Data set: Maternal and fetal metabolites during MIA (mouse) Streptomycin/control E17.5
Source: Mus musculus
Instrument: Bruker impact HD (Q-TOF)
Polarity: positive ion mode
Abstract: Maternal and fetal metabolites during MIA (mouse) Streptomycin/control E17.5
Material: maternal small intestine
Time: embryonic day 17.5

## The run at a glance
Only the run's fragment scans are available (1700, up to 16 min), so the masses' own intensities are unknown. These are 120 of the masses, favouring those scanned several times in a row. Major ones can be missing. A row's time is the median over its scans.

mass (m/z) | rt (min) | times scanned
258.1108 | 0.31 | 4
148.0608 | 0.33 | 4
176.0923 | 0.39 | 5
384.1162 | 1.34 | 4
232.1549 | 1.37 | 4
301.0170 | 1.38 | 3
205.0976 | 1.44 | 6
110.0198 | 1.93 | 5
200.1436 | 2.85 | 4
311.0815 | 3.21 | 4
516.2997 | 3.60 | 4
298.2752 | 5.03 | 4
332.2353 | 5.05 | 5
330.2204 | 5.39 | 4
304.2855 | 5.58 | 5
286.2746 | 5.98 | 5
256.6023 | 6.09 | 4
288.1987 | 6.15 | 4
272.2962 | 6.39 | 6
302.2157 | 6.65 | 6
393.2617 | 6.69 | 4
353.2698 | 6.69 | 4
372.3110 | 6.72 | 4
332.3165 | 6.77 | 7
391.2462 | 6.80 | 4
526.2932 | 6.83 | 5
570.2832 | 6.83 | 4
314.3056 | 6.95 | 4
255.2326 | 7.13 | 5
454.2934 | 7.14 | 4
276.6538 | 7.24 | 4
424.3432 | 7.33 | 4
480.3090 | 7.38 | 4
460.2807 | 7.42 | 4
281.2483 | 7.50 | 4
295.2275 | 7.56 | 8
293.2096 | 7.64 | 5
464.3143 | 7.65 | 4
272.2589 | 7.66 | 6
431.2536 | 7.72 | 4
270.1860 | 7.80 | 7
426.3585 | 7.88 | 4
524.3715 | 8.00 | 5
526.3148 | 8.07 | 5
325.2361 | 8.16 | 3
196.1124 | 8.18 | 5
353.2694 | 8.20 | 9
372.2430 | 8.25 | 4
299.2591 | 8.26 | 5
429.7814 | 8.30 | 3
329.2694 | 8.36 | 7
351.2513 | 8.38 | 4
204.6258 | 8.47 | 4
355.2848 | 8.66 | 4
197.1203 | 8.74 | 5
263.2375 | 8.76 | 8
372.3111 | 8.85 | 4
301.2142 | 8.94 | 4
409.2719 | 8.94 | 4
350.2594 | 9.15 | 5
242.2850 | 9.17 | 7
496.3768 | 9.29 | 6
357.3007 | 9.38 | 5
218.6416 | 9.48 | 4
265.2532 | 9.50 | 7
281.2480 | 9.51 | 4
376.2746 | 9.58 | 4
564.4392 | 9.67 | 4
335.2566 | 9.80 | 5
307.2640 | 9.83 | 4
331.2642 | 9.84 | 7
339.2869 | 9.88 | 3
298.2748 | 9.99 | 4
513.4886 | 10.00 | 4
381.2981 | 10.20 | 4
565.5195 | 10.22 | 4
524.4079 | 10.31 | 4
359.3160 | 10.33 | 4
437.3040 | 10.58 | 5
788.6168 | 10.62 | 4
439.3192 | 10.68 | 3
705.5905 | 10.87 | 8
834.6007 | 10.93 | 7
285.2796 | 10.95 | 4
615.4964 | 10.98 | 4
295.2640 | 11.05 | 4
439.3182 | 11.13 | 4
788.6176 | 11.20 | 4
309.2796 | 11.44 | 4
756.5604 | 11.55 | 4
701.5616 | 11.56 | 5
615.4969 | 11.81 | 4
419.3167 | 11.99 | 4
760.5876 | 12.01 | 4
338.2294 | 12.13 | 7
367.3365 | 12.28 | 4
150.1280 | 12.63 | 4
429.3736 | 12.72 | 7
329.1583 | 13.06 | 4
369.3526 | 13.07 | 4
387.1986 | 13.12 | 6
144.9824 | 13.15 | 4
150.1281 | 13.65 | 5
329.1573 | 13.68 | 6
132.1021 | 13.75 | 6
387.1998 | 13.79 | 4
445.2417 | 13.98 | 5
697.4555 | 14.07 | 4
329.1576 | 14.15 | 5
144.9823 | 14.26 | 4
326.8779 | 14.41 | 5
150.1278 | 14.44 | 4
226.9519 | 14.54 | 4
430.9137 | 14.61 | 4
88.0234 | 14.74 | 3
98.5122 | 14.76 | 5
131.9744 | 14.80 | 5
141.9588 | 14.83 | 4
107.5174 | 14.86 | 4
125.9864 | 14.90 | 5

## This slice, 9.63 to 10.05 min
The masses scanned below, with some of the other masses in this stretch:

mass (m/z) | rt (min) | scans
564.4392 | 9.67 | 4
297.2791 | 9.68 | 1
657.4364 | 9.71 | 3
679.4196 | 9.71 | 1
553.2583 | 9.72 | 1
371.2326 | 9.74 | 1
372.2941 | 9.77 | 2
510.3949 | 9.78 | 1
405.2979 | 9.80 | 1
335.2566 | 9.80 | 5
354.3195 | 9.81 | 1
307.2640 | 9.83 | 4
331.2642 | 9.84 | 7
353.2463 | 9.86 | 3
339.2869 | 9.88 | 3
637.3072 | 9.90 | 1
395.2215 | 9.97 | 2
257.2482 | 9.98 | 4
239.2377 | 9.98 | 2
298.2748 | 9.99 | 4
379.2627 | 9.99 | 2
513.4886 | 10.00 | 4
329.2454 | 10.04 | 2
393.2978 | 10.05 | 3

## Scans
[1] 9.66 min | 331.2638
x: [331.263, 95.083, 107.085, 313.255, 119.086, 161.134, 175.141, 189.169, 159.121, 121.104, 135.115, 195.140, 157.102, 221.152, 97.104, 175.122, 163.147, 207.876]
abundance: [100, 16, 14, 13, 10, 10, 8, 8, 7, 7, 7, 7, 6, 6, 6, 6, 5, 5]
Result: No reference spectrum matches. No formula scored well. By mass alone: 157.102 C12H13+, 119.086 C9H11+.

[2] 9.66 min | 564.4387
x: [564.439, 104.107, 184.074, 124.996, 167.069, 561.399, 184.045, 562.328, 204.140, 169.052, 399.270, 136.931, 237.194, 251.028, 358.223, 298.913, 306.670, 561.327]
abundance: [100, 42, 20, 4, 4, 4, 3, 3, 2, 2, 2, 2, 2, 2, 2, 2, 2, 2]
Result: Probably LPC O-22:1, C30H62NO6P, as [M+H]+. Confidence 0.74.
Peaks:
  564.439 C30H63NO6P+ precursor
  184.074 C5H15NO4P+
  104.107 C5H14NO+

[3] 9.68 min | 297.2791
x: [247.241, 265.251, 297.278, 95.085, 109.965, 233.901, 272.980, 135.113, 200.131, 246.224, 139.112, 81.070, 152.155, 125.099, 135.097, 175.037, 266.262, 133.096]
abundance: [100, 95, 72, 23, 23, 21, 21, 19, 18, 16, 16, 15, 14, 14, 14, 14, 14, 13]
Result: The ion is C19H37O2+.

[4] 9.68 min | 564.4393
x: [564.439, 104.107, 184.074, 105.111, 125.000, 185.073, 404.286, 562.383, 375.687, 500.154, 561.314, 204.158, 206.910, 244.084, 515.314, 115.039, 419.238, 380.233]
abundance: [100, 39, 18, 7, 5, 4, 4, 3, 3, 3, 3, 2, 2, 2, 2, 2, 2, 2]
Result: Probably LPC O-22:1, C30H62NO6P, as [M+H]+. Confidence 0.74.
Peaks:
  564.439 C30H63NO6P+ precursor
  184.074 C5H15NO4P+
  125.000 C2H6O4P+
  115.039 C5H7O3+
  104.107 C5H14NO+

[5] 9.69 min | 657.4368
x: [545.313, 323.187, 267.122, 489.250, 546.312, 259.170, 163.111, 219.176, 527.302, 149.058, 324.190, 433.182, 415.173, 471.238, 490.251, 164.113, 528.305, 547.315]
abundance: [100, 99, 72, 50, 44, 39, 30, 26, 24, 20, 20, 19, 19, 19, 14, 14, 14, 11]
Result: Tentatively CC(C)(C)c1cc(CCC(=O)OCC(CO)(CO)COC(=O)CCc2cc(C(C)(C)C)c(O)c(C(C)(C)C)c2)cc(C(C)(C)C)c1O (C39H60O8, [M+H]+). Confidence 0.59. Class: Benzene and substituted derivatives. This scan alone may not settle the call.
Chance of each structure for C39H60O8 [M+H]+:
  CC(C)(C)c1cc(CCC(=O)OCC(CO)(CO)COC(=O)CCc2cc(C(C)(C)C)c(O)c(C(C)(C)C)c2)cc(C(C)(C)C)c1O 59%
  CC(C)(C)c1cc(CCC(=O)OCC(C)(COC(=O)CCc2cc(C(C)(C)C)c(O)c(C(C)(C)C)c2)C(O)O)cc(C(C)(C)C)c1O 5%
  not listed 36%
Peaks:
  545.313 C31H45O8+
  527.302 C31H43O7+
  489.250 C27H37O8+
  471.238 C27H35O7+
  323.187 C18H27O5+
  267.122 C14H19O5+
  259.170 C17H23O2+

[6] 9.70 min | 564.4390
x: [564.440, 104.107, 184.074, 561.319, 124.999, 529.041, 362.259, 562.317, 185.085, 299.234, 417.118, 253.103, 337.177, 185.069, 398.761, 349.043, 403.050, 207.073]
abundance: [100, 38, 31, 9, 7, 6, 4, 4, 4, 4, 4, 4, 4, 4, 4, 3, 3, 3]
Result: Probably LPC O-22:1, C30H62NO6P, as [M+H]+. Confidence 0.74.
Peaks:
  564.440 C30H63NO6P+ precursor
  337.177 C15H30O6P+
  184.074 C5H15NO4P+
  104.107 C5H14NO+

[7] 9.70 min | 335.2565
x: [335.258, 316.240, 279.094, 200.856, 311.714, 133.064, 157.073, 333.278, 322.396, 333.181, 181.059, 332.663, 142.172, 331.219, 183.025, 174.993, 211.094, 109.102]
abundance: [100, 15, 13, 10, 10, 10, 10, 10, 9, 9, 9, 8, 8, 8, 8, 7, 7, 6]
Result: Ion formula probably C19H36NaO3+. This ion alone may not settle the call.

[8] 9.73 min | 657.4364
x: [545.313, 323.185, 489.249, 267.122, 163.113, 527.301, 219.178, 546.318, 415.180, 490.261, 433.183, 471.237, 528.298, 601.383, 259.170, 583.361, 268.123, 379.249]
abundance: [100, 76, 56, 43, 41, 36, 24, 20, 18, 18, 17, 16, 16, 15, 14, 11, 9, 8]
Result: [M+H]+ of C39H60O8; a weak lead is CC(C)(C)c1cc(CCC(=O)OCC(CO)(CO)COC(=O)CCc2cc(C(C)(C)C)c(O)c(C(C)(C)C)c2)cc(C(C)(C)C)c1O or something close to it. Confidence 0.52. Class: Benzene and substituted derivatives.
Chance of each structure for C39H60O8 [M+H]+:
  CC(C)(C)c1cc(CCC(=O)OCC(CO)(CO)COC(=O)CCc2cc(C(C)(C)C)c(O)c(C(C)(C)C)c2)cc(C(C)(C)C)c1O 35%
  CC(C)(C)c1cc(CCC(=O)OCC(C)(COC(=O)CCc2cc(C(C)(C)C)c(O)c(C(C)(C)C)c2)C(O)O)cc(C(C)(C)C)c1O 4%
  not listed 61%
Peaks:
  545.313 C31H45O8+
  527.301 C31H43O7+
  489.249 C27H37O8+
  471.237 C27H35O7+
  379.249 C22H35O5+
  323.185 C18H27O5+
  267.122 C14H19O5+
  259.170 C17H23O2+
  163.113 C11H15O+

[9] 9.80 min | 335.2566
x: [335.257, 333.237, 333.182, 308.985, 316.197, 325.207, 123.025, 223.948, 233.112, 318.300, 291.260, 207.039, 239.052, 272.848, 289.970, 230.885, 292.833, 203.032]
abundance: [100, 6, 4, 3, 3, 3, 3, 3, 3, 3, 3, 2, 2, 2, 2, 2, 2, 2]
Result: Ion formula probably C19H36NaO3+. This ion alone may not settle the call.

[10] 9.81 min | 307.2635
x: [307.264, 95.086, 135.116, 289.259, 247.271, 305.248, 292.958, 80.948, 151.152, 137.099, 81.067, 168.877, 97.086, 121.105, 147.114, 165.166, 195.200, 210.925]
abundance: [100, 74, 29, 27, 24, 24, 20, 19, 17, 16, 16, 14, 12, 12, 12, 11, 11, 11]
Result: The ion is C20H35O2+.

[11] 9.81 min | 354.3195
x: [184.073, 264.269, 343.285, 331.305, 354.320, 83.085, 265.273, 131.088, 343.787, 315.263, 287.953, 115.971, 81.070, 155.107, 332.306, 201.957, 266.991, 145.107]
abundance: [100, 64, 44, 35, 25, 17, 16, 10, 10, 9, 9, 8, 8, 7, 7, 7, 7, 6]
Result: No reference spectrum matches. No formula scored well. By mass alone: 83.085 C6H11+, 81.070 C6H9+.

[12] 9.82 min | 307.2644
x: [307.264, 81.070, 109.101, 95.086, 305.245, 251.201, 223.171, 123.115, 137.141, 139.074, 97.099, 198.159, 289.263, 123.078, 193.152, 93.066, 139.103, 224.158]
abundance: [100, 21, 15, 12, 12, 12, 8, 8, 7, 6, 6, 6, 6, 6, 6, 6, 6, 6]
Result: The ion is C20H35O2+.

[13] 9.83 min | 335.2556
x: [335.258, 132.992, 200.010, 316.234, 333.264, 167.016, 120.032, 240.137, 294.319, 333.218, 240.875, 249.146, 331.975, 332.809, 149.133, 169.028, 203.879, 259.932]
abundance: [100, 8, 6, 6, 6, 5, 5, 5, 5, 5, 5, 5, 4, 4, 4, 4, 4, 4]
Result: Ion formula probably C19H36NaO3+. This ion alone may not settle the call.

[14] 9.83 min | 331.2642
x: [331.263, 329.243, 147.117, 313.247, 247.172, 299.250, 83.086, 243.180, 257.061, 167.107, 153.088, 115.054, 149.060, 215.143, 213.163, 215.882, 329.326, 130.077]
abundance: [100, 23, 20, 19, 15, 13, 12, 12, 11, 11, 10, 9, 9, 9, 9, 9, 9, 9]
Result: Ion formula probably C22H35O2+.

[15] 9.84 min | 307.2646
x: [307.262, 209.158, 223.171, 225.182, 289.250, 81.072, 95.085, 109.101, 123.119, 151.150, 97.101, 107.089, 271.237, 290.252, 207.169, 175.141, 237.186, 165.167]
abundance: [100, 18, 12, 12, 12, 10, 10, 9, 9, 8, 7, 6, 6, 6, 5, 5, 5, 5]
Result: The ion is C20H35O2+.

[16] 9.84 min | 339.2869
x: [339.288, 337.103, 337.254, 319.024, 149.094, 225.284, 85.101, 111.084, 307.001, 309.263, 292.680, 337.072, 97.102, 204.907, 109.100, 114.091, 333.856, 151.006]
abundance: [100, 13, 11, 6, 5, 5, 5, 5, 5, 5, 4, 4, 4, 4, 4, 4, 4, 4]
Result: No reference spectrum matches. No formula scored well. By mass alone: 85.101 C6H13+.

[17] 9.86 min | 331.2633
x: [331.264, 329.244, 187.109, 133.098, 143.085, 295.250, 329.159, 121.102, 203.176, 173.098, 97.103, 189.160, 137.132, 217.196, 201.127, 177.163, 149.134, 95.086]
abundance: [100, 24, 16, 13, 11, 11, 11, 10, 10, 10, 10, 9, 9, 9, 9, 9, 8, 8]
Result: Ion formula probably C22H35O2+.

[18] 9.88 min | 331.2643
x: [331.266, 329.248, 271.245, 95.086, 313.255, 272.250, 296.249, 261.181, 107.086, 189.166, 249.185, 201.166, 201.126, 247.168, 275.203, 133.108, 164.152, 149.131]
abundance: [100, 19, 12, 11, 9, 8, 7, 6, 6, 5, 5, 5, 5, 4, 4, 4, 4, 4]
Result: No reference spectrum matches. No formula scored well. Losses from the precursor: H2O to 313.255, C4H8 to 275.203. By mass alone: 107.086 C8H11+, 95.086 C7H11+.

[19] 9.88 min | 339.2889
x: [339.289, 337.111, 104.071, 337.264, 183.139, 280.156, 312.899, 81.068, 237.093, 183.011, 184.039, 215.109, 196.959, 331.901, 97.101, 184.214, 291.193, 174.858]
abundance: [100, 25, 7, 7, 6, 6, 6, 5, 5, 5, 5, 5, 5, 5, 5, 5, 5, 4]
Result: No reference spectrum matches. No formula scored well. By mass alone: 104.071 C4H10NO2+, 97.101 C7H13+.

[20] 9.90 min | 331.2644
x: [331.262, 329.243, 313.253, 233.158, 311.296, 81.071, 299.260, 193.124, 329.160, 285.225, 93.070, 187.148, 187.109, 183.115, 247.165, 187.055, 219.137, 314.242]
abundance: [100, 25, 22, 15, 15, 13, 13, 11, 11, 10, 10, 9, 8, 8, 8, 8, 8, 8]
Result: Ion formula probably C22H35O2+.

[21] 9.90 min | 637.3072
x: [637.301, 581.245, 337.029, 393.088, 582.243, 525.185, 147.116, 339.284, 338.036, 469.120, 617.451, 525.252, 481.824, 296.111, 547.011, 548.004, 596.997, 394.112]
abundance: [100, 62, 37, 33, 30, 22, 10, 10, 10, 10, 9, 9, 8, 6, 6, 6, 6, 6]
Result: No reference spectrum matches. No formula scored well. Losses from the precursor: C4H8 to 581.245. By mass alone: 147.116 C11H15+.

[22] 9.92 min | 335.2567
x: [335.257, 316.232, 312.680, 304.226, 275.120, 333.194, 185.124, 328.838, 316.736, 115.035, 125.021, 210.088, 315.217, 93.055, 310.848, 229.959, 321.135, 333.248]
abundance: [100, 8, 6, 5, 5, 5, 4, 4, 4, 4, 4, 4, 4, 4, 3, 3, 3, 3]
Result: The ion is C19H36NaO3+. This ion alone may not settle the call.

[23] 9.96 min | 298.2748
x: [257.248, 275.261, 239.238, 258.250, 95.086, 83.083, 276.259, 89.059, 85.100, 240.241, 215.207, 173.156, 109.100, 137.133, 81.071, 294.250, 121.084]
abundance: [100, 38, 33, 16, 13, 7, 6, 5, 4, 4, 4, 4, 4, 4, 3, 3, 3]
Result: Ion formula probably C18H36NO2+. This scan alone may not settle the call. Confidence 0.85.
Peaks:
  257.248 C16H33O2+ loss of C2H3N
  95.086 C7H11+

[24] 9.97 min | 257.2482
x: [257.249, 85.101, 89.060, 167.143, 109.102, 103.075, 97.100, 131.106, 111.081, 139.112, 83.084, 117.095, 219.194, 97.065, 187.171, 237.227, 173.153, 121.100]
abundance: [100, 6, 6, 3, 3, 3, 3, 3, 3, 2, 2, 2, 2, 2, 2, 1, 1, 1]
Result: The ion is C16H33O2+. Possibly formed in the source.

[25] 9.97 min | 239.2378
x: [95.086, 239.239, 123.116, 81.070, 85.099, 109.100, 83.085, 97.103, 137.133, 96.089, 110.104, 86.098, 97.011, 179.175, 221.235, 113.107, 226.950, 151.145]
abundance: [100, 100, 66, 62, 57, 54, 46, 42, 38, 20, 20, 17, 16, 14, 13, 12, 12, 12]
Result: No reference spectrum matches. No formula scored well. By mass alone: 137.133 C10H17+, 123.116 C9H15+, 95.086 C7H11+, 81.070 C6H9+.

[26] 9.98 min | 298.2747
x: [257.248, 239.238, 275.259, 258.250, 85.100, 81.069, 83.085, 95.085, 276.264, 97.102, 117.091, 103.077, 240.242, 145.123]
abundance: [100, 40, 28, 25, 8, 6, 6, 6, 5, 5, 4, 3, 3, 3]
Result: The ion is C18H36NO2+. Confidence 0.95.
Peaks:
  257.248 C16H33O2+ loss of C2H3N
  239.238 C16H31O+ loss of C2H5NO
  97.102 C7H13+
  95.085 C7H11+

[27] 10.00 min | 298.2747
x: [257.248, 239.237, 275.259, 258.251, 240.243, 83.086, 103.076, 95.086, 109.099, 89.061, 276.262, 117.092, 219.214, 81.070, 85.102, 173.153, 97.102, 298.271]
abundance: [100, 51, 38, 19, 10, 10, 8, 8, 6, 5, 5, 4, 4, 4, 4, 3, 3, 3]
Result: The ion is C18H36NO2+. Confidence 0.95.
Peaks:
  298.271 C18H36NO2+ precursor
  257.248 C16H33O2+ loss of C2H3N
  239.237 C16H31O+ loss of C2H5NO
  117.092 C6H13O2+
  103.076 C5H11O2+
  95.086 C7H11+
  83.086 C6H11+

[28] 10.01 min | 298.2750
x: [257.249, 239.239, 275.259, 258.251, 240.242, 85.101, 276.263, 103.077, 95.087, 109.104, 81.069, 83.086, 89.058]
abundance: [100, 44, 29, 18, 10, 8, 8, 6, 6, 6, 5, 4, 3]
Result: Ion formula probably C18H36NO2+. This scan alone may not settle the call. Confidence 0.85.
Peaks:
  257.249 C16H33O2+ loss of C2H3N
  85.101 C6H13+
  83.086 C6H11+

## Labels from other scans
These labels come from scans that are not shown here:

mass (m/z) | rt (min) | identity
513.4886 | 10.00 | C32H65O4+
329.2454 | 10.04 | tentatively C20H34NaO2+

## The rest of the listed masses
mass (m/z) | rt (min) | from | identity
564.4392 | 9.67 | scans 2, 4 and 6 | likely LPC O-22:1, C30H62NO6P [M+H]+
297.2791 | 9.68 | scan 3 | probably C19H37O2+
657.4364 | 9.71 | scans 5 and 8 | tentatively CC(C)(C)c1cc(CCC(=O)OCC(CO)(CO)COC(=O)CCc2cc(C(C)(C)C)c(O)c(C(C)(C)C)c2)cc(C(C)(C)C)c1O, C39H60O8 [M+H]+, usually a lab contaminant
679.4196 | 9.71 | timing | probably [M+Na]+ of the molecule that gives 657.4364 (C39H60O8), usually a lab contaminant
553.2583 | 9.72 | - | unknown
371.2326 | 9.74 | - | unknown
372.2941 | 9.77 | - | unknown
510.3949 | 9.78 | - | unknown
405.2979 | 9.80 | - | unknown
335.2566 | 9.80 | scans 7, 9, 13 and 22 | tentatively C19H36NaO3+
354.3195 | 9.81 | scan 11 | unknown
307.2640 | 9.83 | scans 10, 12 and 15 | probably C20H35O2+
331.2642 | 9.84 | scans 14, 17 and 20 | tentatively C22H35O2+
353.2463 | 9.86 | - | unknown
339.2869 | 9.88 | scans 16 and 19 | unknown
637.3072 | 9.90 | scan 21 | unknown
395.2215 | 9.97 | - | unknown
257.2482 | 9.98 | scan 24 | probably C16H33O2+
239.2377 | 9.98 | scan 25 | unknown
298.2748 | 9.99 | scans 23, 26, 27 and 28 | tentatively C18H36NO2+
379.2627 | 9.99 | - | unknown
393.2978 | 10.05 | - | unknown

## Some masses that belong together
- At 9.71 min, 2 masses probably come from one molecule, tentatively CC(C)(C)c1cc(CCC(=O)OCC(CO)(CO)COC(=O)CCc2cc(C(C)(C)C)c(O)c(C(C)(C)C)c2)cc(C(C)(C)C)c1O (C39H60O8), usually a lab contaminant: 657.4364 [M+H]+ and 679.4196 [M+Na]+.